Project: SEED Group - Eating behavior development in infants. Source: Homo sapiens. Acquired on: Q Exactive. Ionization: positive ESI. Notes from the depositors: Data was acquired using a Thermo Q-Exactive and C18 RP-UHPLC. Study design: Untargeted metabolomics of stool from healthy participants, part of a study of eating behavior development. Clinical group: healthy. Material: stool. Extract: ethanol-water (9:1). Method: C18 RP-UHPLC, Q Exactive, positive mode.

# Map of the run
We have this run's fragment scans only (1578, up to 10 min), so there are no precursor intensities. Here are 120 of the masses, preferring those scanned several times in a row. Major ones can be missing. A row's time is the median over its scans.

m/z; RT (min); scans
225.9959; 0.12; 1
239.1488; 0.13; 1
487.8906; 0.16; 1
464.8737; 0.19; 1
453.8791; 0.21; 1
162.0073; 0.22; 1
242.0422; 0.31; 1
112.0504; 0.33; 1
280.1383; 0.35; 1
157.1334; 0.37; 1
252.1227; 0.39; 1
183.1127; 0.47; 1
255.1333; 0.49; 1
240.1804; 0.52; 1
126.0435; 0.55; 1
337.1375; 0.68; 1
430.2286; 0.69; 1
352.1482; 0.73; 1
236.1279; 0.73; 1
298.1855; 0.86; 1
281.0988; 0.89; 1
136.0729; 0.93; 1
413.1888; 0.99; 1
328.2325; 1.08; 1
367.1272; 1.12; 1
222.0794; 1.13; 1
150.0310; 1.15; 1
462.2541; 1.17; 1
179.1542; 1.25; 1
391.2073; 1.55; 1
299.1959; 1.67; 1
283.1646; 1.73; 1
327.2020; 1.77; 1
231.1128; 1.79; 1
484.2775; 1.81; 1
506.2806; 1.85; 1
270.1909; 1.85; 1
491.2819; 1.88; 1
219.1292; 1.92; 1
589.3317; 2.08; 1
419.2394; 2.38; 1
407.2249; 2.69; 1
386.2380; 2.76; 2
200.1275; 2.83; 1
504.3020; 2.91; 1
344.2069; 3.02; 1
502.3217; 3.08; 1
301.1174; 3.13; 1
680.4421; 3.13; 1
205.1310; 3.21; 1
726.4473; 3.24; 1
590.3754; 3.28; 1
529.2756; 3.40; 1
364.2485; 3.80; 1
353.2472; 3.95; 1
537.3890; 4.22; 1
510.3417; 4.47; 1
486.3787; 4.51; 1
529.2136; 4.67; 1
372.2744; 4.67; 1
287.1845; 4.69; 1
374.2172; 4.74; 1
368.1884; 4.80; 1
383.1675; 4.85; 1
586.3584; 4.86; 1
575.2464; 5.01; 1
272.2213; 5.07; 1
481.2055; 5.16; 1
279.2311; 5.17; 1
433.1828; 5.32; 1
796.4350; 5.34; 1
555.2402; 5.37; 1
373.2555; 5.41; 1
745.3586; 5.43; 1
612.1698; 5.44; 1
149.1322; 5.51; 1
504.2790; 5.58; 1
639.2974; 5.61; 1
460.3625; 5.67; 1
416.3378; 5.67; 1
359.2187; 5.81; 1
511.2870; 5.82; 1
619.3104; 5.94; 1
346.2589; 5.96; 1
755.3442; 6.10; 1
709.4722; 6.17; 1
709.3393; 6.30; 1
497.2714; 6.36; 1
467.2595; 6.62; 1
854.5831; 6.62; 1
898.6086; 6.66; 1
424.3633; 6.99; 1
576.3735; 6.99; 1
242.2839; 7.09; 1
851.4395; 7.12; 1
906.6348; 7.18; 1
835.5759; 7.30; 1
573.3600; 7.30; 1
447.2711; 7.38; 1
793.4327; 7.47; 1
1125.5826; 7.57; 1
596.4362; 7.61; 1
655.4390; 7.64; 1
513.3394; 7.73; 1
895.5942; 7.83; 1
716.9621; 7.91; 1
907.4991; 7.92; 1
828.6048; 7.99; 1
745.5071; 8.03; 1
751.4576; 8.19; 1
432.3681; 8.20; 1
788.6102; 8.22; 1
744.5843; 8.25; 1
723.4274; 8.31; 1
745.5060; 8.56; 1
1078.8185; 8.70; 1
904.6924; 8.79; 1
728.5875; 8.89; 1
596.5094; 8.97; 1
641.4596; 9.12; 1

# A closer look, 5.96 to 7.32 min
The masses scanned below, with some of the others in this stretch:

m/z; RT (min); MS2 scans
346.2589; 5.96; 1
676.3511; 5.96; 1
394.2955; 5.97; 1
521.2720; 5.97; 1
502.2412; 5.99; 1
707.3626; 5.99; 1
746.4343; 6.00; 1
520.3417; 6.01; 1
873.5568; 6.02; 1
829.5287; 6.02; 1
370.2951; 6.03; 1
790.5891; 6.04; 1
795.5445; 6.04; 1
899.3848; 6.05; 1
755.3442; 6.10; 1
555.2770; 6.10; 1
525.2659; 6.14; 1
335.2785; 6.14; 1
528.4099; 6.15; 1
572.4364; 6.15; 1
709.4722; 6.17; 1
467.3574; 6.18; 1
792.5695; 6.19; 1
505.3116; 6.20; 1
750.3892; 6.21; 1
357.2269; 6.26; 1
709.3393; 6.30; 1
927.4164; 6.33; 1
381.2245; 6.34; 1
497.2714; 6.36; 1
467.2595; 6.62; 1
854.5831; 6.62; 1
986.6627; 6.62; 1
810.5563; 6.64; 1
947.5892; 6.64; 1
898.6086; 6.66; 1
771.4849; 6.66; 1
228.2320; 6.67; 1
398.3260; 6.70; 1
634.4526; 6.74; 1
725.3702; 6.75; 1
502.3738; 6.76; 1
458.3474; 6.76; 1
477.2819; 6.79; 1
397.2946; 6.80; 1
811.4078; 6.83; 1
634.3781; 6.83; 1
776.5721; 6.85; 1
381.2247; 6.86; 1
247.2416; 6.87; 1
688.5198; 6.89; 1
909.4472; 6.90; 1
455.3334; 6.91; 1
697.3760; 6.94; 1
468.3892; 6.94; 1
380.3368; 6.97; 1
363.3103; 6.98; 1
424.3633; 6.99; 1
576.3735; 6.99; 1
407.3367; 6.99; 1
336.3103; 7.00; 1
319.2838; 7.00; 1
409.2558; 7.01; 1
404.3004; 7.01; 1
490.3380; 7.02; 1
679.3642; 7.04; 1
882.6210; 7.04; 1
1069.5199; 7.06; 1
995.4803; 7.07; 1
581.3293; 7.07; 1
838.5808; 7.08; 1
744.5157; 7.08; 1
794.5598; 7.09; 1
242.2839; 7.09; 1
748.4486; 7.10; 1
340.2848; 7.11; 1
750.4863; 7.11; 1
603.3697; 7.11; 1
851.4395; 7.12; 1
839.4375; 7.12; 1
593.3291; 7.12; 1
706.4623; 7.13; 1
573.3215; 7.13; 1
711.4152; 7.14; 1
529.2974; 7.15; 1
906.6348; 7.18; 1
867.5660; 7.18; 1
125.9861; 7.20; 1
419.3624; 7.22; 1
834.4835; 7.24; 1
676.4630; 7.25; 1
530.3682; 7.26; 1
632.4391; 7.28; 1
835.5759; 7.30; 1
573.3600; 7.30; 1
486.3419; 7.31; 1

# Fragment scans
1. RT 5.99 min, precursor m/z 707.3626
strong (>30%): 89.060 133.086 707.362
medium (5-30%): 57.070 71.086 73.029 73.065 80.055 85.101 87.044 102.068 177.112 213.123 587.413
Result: Formula candidates: C37H55O13+ 0.58. If right, neutral C37H54O13, [M+H]+. If C37H55O13+: assigned ions: 177.112 C8H17O4+, 89.060 C4H9O2+, 87.044 C4H7O2+, 71.086 C5H11+.

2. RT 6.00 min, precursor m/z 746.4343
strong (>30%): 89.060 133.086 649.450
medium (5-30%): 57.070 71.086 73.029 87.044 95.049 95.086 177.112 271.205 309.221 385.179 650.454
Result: Formula candidates: C34H68NO14S+ 0.57. If C34H68NO14S+: peaks explained: 649.450 C34H65O11+, 89.060 C4H9O2+, 87.044 C4H7O2+.

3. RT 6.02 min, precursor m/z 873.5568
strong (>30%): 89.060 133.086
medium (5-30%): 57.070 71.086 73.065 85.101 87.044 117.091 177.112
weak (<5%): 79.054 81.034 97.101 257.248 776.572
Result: Fragments with one fitting formula: 89.060 C4H9O2+, 87.044 C4H7O2+, 85.101 C6H13+, 71.086 C5H11+, 57.070 C4H9+. Commonly read as 89.060 (polyethylene glycol unit), though other structures fit.

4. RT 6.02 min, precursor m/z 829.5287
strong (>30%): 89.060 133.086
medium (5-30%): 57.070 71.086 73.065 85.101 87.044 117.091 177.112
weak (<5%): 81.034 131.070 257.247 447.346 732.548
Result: Fragments with one fitting formula: 89.060 C4H9O2+, 87.044 C4H7O2+, 85.101 C6H13+, 71.086 C5H11+, 57.070 C4H9+. Commonly read as 89.060 (polyethylene glycol unit), though other structures fit.

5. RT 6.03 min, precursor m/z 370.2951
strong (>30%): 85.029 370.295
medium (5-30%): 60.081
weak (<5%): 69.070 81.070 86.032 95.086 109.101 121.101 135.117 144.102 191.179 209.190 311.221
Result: Fragment formulas: 85.029 C4H5O2+, 60.081 C3H10N+. Ion C21H40NO4+, likely [M]+ of C21H40NO4; structure open. Confidence 0.89. Class: Fatty Acyls.

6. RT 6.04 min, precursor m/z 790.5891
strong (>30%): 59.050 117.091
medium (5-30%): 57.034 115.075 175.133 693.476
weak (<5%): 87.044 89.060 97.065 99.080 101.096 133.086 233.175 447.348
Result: Assigned product ions: 175.133 C9H19O3+, 117.091 C6H13O2+, 59.050 C3H7O+, 57.034 C3H5O+. [M+NH4]+ of C39H80O14, probably CC(O)COC(C)COC(C)COC(C)COC(C)COC(C)COC(C)COC(C)COC(C)COC(C)COC(C)COC(C)COC(C)CO. Confidence 0.77. Class: Organooxygen compounds.
Possible structures for C39H80O14 [M+NH4]+ (probability): CC(O)COC(C)COC(C)COC(C)COC(C)COC(C)COC(C)COC(C)COC(C)COC(C)COC(C)COC(C)COC(C)CO: 0.77 | none of these: 0.23

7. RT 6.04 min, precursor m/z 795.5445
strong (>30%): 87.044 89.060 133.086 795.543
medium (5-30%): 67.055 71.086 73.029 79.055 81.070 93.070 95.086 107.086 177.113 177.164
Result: Elutes with scan 6, and together they fit one molecule, C39H80O14, as [M+NH4]+ there and [M+Na]+ here. [M+Na]+ of C39H80O14, probably CC(O)COC(C)COC(C)COC(C)COC(C)COC(C)COC(C)COC(C)COC(C)COC(C)COC(C)COC(C)COC(C)CO. Confidence 0.72. Class: Organooxygen compounds. Another ion of the same compound would help confirm this.

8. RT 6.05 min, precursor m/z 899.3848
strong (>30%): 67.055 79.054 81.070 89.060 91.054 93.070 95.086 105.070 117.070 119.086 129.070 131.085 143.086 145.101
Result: Fragments with one fitting formula: 117.070 C9H9+, 105.070 C8H9+, 93.070 C7H9+, 91.054 C7H7+, 89.060 C4H9O2+. Commonly read as 91.054 (benzyl or tropylium), 89.060 (polyethylene glycol unit), though other structures fit.

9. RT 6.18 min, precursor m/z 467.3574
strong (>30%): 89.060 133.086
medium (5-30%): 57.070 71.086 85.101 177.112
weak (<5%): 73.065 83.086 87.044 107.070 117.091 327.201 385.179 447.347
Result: Fragment formulas: 89.060 C4H9O2+, 85.101 C6H13+, 71.086 C5H11+, 57.070 C4H9+. [M+H]+ of C24H50O8; a weak lead is CCCCCCCCCCOCCOCCOCCOCCOCCOCCOCCO or something close to it. Confidence 0.56. Class: Organooxygen compounds.

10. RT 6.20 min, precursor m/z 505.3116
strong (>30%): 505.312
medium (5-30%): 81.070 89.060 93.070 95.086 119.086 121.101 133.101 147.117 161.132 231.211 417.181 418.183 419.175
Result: Elutes with scan 9, and together they fit one molecule, C24H50O8, as [M+H]+ there and [M+K]+ here. That would make the ion C24H50KO8+.

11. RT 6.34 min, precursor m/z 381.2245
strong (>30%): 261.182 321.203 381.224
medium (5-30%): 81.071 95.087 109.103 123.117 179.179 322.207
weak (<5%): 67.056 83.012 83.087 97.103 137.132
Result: Neutral losses: C2H4O2 to 321.203. Ion C19H34NaO6+, likely [M+Na]+ of C19H34O6; structure open. A better scan would help confirm this. Confidence 0.93.

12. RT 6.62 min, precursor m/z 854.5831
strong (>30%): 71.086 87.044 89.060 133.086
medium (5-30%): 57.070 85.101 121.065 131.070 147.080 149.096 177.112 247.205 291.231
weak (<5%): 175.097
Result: Fragment formulas: 89.060 C4H9O2+, 87.044 C4H7O2+, 71.086 C5H11+. [M+NH4]+ of C43H80O15; a weak lead is CCCCCCCCCc1ccc(OCCOCCOCCOCCOCCOCCOCCOCCOCCOCCOCCOCCOCCOCCO)cc1 or something close to it. Confidence 0.52. Class: Phenol ethers.
Possible structures for C43H80O15 [M+NH4]+ (probability): CCCCCCCCCc1ccc(OCCOCCOCCOCCOCCOCCOCCOCCOCCOCCOCCOCCOCCOCCO)cc1: 0.33 | CCC(C)CCC(CC)c1ccc(OCCOCCOCCOCCOCCOCCOCCOCCOCCOCCOCCOCCOCCOCCO)cc1: 0.06 | CCCCCCC(C)(C)c1ccc(OCCOCCOCCOCCOCCOCCOCCOCCOCCOCCOCCOCCOCCOCCO)cc1: 0.04 | none of these: 0.57

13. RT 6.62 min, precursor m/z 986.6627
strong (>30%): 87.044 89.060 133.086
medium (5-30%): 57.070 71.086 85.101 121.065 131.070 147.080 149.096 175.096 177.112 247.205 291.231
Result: Peaks explained: 89.060 C4H9O2+, 87.044 C4H7O2+. [M+NH4]+ of C49H92O18; a weak lead is CCCCCCCCCc1ccc(OCCOCCOCCOCCOCCOCCOCCOCCOCCOCCOCCOCCOCCOCCOCCOCCOCCO)cc1 or something close to it. Confidence 0.52.
Possible structures for C49H92O18 [M+NH4]+ (probability): CCCCCCCCCc1ccc(OCCOCCOCCOCCOCCOCCOCCOCCOCCOCCOCCOCCOCCOCCOCCOCCOCCO)cc1: 0.37 | CCCCCCC(C)(C)c1ccc(OCCOCCOCCOCCOCCOCCOCCOCCOCCOCCOCCOCCOCCOCCOCCOCCOCCO)cc1: 0.08 | CCCCCC(C)(CC)c1ccc(OCCOCCOCCOCCOCCOCCOCCOCCOCCOCCOCCOCCOCCOCCOCCOCCOCCO)cc1: 0.07 | none of these: 0.48

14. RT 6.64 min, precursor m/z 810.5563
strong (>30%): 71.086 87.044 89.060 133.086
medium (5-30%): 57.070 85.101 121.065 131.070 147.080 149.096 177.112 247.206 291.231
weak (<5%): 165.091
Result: Fragments: 89.060 C4H9O2+, 87.044 C4H7O2+, 71.086 C5H11+. [M+NH4]+ of C41H76O14; a weak lead is CCCCCCCCCc1ccc(OCCOCCOCCOCCOCCOCCOCCOCCOCCOCCOCCOCCOCCO)cc1 or something close to it. Confidence 0.52.
Possible structures for C41H76O14 [M+NH4]+ (probability): CCCCCCCCCc1ccc(OCCOCCOCCOCCOCCOCCOCCOCCOCCOCCOCCOCCOCCO)cc1: 0.23 | CCCCCCC(C)(C)c1ccc(OCCOCCOCCOCCOCCOCCOCCOCCOCCOCCOCCOCCOCCO)cc1: 0.05 | CCC(C)CCC(CC)c1ccc(OCCOCCOCCOCCOCCOCCOCCOCCOCCOCCOCCOCCOCCO)cc1: 0.05 | CCCCCC(C)(CC)c1ccc(OCCOCCOCCOCCOCCOCCOCCOCCOCCOCCOCCOCCOCCO)cc1: 0.03 | none of these: 0.64

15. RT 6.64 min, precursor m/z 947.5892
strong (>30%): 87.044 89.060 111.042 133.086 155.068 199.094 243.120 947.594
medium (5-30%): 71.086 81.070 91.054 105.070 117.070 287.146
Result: [M+Na]+ of C47H88O17; a weak lead is CCCCCCCCCc1ccc(OCCOCCOCCOCCOCCOCCOCCOCCOCCOCCOCCOCCOCCOCCOCCOCCO)cc1 or something close to it. Another ion of the same compound would help confirm this. Confidence 0.52.

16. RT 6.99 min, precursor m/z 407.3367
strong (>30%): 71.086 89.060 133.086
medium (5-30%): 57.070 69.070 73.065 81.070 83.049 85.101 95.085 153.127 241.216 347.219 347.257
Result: Peaks explained: 153.127 C10H17O+, 71.086 C5H11+. Likely Laureth-5, CCCCCCCCCCCCOCCOCCOCCOCCOCCO or a close isomer (C22H46O6, [M+H]+). Confidence 0.81. Class: Organooxygen compounds.

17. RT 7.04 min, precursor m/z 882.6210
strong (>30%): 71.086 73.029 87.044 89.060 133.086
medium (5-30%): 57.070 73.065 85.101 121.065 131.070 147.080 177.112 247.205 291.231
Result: Fragments with one fitting formula: 89.060 C4H9O2+, 87.044 C4H7O2+, 85.101 C6H13+, 73.029 C3H5O2+, 71.086 C5H11+. Commonly read as 89.060 (polyethylene glycol unit), though other structures fit.

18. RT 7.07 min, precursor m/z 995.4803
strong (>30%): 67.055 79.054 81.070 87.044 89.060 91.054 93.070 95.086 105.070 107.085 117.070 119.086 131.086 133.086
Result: Fragments with one fitting formula: 131.086 C10H11+, 95.086 C7H11+, 91.054 C7H7+, 89.060 C4H9O2+, 79.054 C6H7+. Commonly read as 91.054 (benzyl or tropylium), 89.060 (polyethylene glycol unit), though other structures fit.

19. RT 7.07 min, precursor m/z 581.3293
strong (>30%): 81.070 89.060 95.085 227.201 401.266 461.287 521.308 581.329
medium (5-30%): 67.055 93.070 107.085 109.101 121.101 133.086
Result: Neutral losses: C2H4O2 to 521.308, C6H12O6 to 401.266. Best ion formula, uncertain: C29H50NaO10+. Another ion of the same compound would help confirm this. Confidence 0.65.

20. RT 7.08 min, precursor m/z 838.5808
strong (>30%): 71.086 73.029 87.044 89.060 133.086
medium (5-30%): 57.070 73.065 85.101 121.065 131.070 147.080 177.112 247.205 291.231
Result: Fragments with one fitting formula: 89.060 C4H9O2+, 87.044 C4H7O2+, 85.101 C6H13+, 73.029 C3H5O2+, 71.086 C5H11+. Commonly read as 89.060 (polyethylene glycol unit), though other structures fit.

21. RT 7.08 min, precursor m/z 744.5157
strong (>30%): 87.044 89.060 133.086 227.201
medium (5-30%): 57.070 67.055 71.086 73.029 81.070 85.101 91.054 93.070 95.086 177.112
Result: Formula candidates: C40H75NO9P+ 0.66. If right, neutral C40H74NO9P, [M+H]+. If C40H75NO9P+: assigned product ions: 227.201 C14H27O2+, 87.044 C4H7O2+.

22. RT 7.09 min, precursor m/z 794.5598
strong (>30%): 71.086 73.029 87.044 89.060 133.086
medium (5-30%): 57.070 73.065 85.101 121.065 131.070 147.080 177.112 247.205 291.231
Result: Assigned product ions: 89.060 C4H9O2+, 73.029 C3H5O2+. Best ion formula, uncertain: C41H80NO13+. Confidence 0.55.

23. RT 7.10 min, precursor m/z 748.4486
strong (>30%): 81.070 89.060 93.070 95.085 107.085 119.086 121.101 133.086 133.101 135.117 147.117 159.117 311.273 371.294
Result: Fragments with one fitting formula: 121.101 C9H13+, 119.086 C9H11+, 95.085 C7H11+, 89.060 C4H9O2+, 81.070 C6H9+. Commonly read as 89.060 (polyethylene glycol unit), though other structures fit. Formula candidates: C37H66NO14+ 0.25.

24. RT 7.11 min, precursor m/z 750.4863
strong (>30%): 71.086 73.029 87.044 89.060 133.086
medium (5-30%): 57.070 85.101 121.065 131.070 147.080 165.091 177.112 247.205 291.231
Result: Fragments with one fitting formula: 89.060 C4H9O2+, 87.044 C4H7O2+, 85.101 C6H13+, 73.029 C3H5O2+, 71.086 C5H11+. Commonly read as 89.060 (polyethylene glycol unit), though other structures fit.

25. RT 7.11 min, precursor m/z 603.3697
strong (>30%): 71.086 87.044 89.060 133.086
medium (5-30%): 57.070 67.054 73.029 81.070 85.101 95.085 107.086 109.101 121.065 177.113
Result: Ion C29H56NaO11+, likely [M+Na]+ of C29H56O11; structure open. Another ion of the same compound would help confirm this. Confidence 0.74.

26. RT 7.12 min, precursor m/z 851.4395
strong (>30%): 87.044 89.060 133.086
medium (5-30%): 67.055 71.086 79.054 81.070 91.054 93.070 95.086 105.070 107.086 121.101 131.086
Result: Fragments with one fitting formula: 95.086 C7H11+, 93.070 C7H9+, 89.060 C4H9O2+, 87.044 C4H7O2+, 81.070 C6H9+. Commonly read as 89.060 (polyethylene glycol unit), though other structures fit.

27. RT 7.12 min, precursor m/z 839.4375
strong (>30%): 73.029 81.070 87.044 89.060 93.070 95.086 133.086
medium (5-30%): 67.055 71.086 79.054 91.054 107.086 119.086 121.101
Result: Fragments with one fitting formula: 93.070 C7H9+, 89.060 C4H9O2+, 87.044 C4H7O2+, 81.070 C6H9+, 73.029 C3H5O2+. Commonly read as 89.060 (polyethylene glycol unit), though other structures fit.

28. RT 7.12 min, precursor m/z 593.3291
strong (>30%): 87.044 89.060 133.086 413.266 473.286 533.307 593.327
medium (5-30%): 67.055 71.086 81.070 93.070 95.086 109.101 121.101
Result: Neutral losses: C2H4O2 to 533.307, C6H12O6 to 413.266. Fragments with one fitting formula: 95.086 C7H11+, 89.060 C4H9O2+, 87.044 C4H7O2+, 81.070 C6H9+, 71.086 C5H11+. Commonly read as 89.060 (polyethylene glycol unit), though other structures fit. Formula candidates: C30H50NaO10+ 0.23.

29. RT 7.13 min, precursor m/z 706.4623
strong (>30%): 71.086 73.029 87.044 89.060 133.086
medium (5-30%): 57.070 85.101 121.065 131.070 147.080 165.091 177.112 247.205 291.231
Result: Fragments with one fitting formula: 89.060 C4H9O2+, 87.044 C4H7O2+, 85.101 C6H13+, 73.029 C3H5O2+, 71.086 C5H11+. Commonly read as 89.060 (polyethylene glycol unit), though other structures fit. Formula candidates: C38H64N3O9+ 0.24; C36H69NO10P+ 0.15.

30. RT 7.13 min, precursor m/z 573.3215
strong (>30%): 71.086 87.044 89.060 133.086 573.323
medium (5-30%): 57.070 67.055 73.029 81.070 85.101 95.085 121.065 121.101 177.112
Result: Fragments with one fitting formula: 89.060 C4H9O2+, 87.044 C4H7O2+, 81.070 C6H9+, 73.029 C3H5O2+, 71.086 C5H11+. Commonly read as 89.060 (polyethylene glycol unit), though other structures fit. Formula candidates: C24H49N2O13+ 0.18.

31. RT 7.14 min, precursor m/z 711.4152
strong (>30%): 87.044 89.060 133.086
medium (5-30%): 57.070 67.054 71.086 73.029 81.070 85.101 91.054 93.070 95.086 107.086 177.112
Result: Formula candidates: C34H63O15+ 0.68. If right, neutral C34H62O15, [M+H]+. If C34H63O15+: assigned product ions: 177.112 C8H17O4+, 89.060 C4H9O2+, 87.044 C4H7O2+, 71.086 C5H11+.

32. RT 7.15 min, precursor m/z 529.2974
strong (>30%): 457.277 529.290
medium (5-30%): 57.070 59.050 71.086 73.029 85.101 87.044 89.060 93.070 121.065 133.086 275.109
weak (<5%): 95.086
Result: Fragments with one fitting formula: 121.065 C8H9O+, 89.060 C4H9O2+, 87.044 C4H7O2+, 71.086 C5H11+, 57.070 C4H9+. Commonly read as 89.060 (polyethylene glycol unit), though other structures fit. Formula candidates: C25H46NaO10+ 0.11.

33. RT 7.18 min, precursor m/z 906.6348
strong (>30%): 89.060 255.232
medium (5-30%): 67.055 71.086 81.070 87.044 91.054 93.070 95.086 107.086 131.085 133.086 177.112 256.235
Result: Fragment formulas: 255.232 C16H31O2+, 89.060 C4H9O2+, 87.044 C4H7O2+. Ion C44H92NO17+, likely [M+NH4]+ of C44H88O17; structure open. Confidence 0.83.
Possible structures for C44H88O17 [M+NH4]+ (probability): CCCCCCCCCCCCCC(=O)OCCOCCOCCOCCOCCOCCOCCOCCOCCOCCOCCOCCOCCOCCOCCO: 0.44 | none of these: 0.56

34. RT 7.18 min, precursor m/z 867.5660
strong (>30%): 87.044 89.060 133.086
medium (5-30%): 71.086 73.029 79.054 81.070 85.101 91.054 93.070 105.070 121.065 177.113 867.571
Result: [M+Na]+ of C42H84O16; a weak lead is CCCCCCCCCCCCCC(=O)OCCOCCOCCOCCOCCOCCOCCOCCOCCOCCOCCOCCOCCOCCO or something close to it. Another ion of the same compound would help confirm this. Confidence 0.54.

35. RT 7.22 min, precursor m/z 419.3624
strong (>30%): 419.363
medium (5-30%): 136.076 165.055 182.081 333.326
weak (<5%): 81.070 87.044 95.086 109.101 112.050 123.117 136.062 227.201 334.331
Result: Best ion formula, uncertain: C26H47N2O2+. A better scan would help confirm this. Confidence 0.81.
Possible structures for C26H46N2O2 [M+H]+ (probability): C=C(C)C(=O)OC(C)c1cnc(CCCCCCCCCCCCCCCCC)[nH]1: 0.10 | none of these: 0.90

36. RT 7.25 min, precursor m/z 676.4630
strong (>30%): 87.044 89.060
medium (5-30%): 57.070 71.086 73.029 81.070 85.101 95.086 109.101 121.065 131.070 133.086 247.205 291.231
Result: Assigned product ions: 89.060 C4H9O2+, 87.044 C4H7O2+, 85.101 C6H13+, 71.086 C5H11+. Tentatively CCCCCCCCCc1ccc(OCCOCCOCCOCCOCCOCCOCCOCCOCCOC(C)=O)cc1 (C35H62O11, [M+NH4]+). Confidence 0.61.
Possible structures for C35H62O11 [M+NH4]+ (probability): CCCCCCCCCc1ccc(OCCOCCOCCOCCOCCOCCOCCOCCOCCOC(C)=O)cc1: 0.61 | none of these: 0.39

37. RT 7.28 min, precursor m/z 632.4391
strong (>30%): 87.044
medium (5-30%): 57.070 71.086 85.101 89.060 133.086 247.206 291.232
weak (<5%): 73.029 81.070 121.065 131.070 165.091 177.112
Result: Fragments: 89.060 C4H9O2+, 87.044 C4H7O2+. Tentatively CCCCCCCCCc1ccc(OCCOCCOCCOCCOCCOCCOCCOCCOC(C)=O)cc1 (C33H58O10, [M+NH4]+). Confidence 0.68. Class: Phenol ethers.
Possible structures for C33H58O10 [M+NH4]+ (probability): CCCCCCCCCc1ccc(OCCOCCOCCOCCOCCOCCOCCOCCOC(C)=O)cc1: 0.68 | CCCCCCCCCc1ccc(OCCOCCOCCOCCOCCOCCOCCOCCC(=O)OC)cc1: 0.04 | none of these: 0.28

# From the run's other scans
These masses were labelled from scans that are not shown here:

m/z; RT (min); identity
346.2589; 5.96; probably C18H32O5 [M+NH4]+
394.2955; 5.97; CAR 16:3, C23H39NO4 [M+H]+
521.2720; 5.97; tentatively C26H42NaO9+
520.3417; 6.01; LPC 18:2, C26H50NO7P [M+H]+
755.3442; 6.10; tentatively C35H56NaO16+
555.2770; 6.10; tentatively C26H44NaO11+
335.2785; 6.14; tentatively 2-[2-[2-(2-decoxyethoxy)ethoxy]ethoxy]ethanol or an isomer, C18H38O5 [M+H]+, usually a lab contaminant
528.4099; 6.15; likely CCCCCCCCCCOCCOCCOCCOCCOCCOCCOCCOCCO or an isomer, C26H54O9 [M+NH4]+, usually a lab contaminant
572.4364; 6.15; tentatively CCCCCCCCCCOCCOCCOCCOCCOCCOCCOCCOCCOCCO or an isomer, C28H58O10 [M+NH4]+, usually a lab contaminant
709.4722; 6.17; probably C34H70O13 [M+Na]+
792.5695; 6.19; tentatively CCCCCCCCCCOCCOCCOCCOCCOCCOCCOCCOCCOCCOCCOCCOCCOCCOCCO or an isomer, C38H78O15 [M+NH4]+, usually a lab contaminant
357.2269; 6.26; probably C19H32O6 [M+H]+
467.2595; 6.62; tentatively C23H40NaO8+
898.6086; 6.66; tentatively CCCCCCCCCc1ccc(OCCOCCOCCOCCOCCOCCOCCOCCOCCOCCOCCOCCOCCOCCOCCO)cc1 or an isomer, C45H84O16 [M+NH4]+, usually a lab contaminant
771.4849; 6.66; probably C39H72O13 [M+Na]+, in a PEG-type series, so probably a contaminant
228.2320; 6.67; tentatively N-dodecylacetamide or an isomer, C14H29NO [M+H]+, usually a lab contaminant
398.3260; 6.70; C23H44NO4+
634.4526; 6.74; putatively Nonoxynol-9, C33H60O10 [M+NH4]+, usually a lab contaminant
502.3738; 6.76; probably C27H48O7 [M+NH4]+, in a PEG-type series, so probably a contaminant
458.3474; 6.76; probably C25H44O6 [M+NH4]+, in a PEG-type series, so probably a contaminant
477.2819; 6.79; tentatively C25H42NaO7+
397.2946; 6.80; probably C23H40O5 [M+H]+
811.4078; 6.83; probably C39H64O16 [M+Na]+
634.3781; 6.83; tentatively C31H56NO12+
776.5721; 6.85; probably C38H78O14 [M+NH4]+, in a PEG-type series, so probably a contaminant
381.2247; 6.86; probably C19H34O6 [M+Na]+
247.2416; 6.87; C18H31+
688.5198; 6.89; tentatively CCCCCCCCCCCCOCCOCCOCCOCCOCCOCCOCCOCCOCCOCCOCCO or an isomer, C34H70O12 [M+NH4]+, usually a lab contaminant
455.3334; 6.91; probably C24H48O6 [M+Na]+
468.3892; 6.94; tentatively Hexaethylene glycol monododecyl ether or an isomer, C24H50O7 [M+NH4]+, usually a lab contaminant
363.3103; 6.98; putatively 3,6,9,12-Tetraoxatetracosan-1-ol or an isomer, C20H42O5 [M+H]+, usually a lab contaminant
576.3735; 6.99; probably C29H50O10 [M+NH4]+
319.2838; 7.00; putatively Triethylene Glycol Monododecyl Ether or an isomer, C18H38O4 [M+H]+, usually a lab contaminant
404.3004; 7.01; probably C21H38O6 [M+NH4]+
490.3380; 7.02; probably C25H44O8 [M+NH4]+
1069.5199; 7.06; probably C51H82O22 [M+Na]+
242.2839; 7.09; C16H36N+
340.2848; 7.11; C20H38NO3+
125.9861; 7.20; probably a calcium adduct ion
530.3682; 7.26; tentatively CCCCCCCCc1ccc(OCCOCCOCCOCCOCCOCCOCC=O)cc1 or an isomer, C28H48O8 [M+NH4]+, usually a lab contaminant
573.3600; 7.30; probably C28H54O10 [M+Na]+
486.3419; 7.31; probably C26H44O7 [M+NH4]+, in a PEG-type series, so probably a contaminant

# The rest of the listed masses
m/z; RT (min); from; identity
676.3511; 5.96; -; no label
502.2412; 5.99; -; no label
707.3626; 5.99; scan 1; no label
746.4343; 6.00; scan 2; no label
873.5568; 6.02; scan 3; no label
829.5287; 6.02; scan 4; no label
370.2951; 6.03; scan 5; probably C21H40NO4 [M]+
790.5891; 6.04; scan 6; likely CC(O)COC(C)COC(C)COC(C)COC(C)COC(C)COC(C)COC(C)COC(C)COC(C)COC(C)COC(C)COC(C)CO, C39H80O14 [M+NH4]+, usually a lab contaminant
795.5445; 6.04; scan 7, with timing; probably [M+Na]+ of the molecule that gives 790.5891 (C39H80O14), usually a lab contaminant
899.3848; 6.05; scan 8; no label
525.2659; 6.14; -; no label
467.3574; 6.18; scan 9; tentatively CCCCCCCCCCOCCOCCOCCOCCOCCOCCOCCO or an isomer, C24H50O8 [M+H]+, usually a lab contaminant
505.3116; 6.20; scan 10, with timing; probably [M+K]+ of the molecule that gives 467.3574 (tentatively CCCCCCCCCCOCCOCCOCCOCCOCCOCCOCCO or an isomer), usually a lab contaminant
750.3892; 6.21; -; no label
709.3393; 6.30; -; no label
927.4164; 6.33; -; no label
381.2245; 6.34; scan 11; probably C19H34O6 [M+Na]+
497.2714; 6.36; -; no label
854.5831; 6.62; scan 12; tentatively CCCCCCCCCc1ccc(OCCOCCOCCOCCOCCOCCOCCOCCOCCOCCOCCOCCOCCOCCO)cc1 or an isomer, C43H80O15 [M+NH4]+, usually a lab contaminant
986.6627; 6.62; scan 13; tentatively CCCCCCCCCc1ccc(OCCOCCOCCOCCOCCOCCOCCOCCOCCOCCOCCOCCOCCOCCOCCOCCOCCO)cc1 or an isomer, C49H92O18 [M+NH4]+, usually a lab contaminant
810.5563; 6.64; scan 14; tentatively CCCCCCCCCc1ccc(OCCOCCOCCOCCOCCOCCOCCOCCOCCOCCOCCOCCOCCO)cc1 or an isomer, C41H76O14 [M+NH4]+, usually a lab contaminant
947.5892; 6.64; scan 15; tentatively CCCCCCCCCc1ccc(OCCOCCOCCOCCOCCOCCOCCOCCOCCOCCOCCOCCOCCOCCOCCOCCO)cc1 or an isomer, C47H88O17 [M+Na]+, usually a lab contaminant
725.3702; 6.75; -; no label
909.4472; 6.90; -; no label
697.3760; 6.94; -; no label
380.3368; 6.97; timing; probably [M+NH4]+ of the molecule that gives 363.3103 (putatively 3,6,9,12-Tetraoxatetracosan-1-ol or an isomer), usually a lab contaminant
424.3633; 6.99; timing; probably [M+NH4]+ of the molecule that gives 407.3367 (likely Laureth-5 or an isomer), usually a lab contaminant
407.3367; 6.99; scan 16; likely Laureth-5 or an isomer, C22H46O6 [M+H]+, usually a lab contaminant
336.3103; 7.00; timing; probably [M+NH4]+ of the molecule that gives 319.2838 (putatively Triethylene Glycol Monododecyl Ether or an isomer), usually a lab contaminant
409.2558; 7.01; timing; probably [M+Na]+ of the molecule that gives 404.3004 (C21H38O6)
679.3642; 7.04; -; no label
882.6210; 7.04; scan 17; no label
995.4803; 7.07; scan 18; no label
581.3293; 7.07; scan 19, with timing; probably [M+Na]+ of the molecule that gives 576.3735 (C29H50O10)
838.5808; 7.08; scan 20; no label
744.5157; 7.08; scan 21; no label
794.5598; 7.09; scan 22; tentatively C41H80NO13+
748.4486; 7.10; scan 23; no label
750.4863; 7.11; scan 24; no label
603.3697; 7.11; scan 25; probably C29H56O11 [M+Na]+
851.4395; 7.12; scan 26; no label
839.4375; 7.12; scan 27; no label
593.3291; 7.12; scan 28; no label
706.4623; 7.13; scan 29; no label
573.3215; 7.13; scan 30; no label
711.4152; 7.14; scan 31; no label
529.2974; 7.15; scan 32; no label
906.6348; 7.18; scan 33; probably C44H88O17 [M+NH4]+
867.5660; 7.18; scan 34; tentatively CCCCCCCCCCCCCC(=O)OCCOCCOCCOCCOCCOCCOCCOCCOCCOCCOCCOCCOCCOCCO or an isomer, C42H84O16 [M+Na]+, usually a lab contaminant
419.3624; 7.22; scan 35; tentatively C26H47N2O2+
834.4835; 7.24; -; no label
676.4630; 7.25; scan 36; tentatively CCCCCCCCCc1ccc(OCCOCCOCCOCCOCCOCCOCCOCCOCCOC(C)=O)cc1, C35H62O11 [M+NH4]+, usually a lab contaminant
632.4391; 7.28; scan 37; tentatively CCCCCCCCCc1ccc(OCCOCCOCCOCCOCCOCCOCCOCCOC(C)=O)cc1, C33H58O10 [M+NH4]+, usually a lab contaminant
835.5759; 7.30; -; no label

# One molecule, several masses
- At 6.04 min, 2 masses probably come from one molecule, likely CC(O)COC(C)COC(C)COC(C)COC(C)COC(C)COC(C)COC(C)COC(C)COC(C)COC(C)COC(C)COC(C)CO (C39H80O14), usually a lab contaminant: 790.5891 [M+NH4]+ and 795.5445 [M+Na]+.
- At 6.18 min, 2 masses probably come from one molecule, tentatively CCCCCCCCCCOCCOCCOCCOCCOCCOCCOCCO or an isomer (C24H50O8), usually a lab contaminant: 467.3574 [M+H]+ and 505.3116 [M+K]+.
- At 6.98 min, 2 masses probably come from one molecule, putatively 3,6,9,12-Tetraoxatetracosan-1-ol or an isomer (C20H42O5), usually a lab contaminant: 363.3103 [M+H]+ and 380.3368 [M+NH4]+.
- At 6.99 min, 2 masses probably come from one molecule, C29H50O10: 576.3735 [M+NH4]+ and 581.3293 [M+Na]+.
- At 6.99 min, 2 masses probably come from one molecule, likely Laureth-5 or an isomer (C22H46O6), usually a lab contaminant: 407.3367 [M+H]+ and 424.3633 [M+NH4]+.
- At 7.00 min, 2 masses probably come from one molecule, putatively Triethylene Glycol Monododecyl Ether or an isomer (C18H38O4), usually a lab contaminant: 319.2838 [M+H]+ and 336.3103 [M+NH4]+.
- At 7.01 min, 2 masses probably come from one molecule, C21H38O6: 404.3004 [M+NH4]+ and 409.2558 [M+Na]+.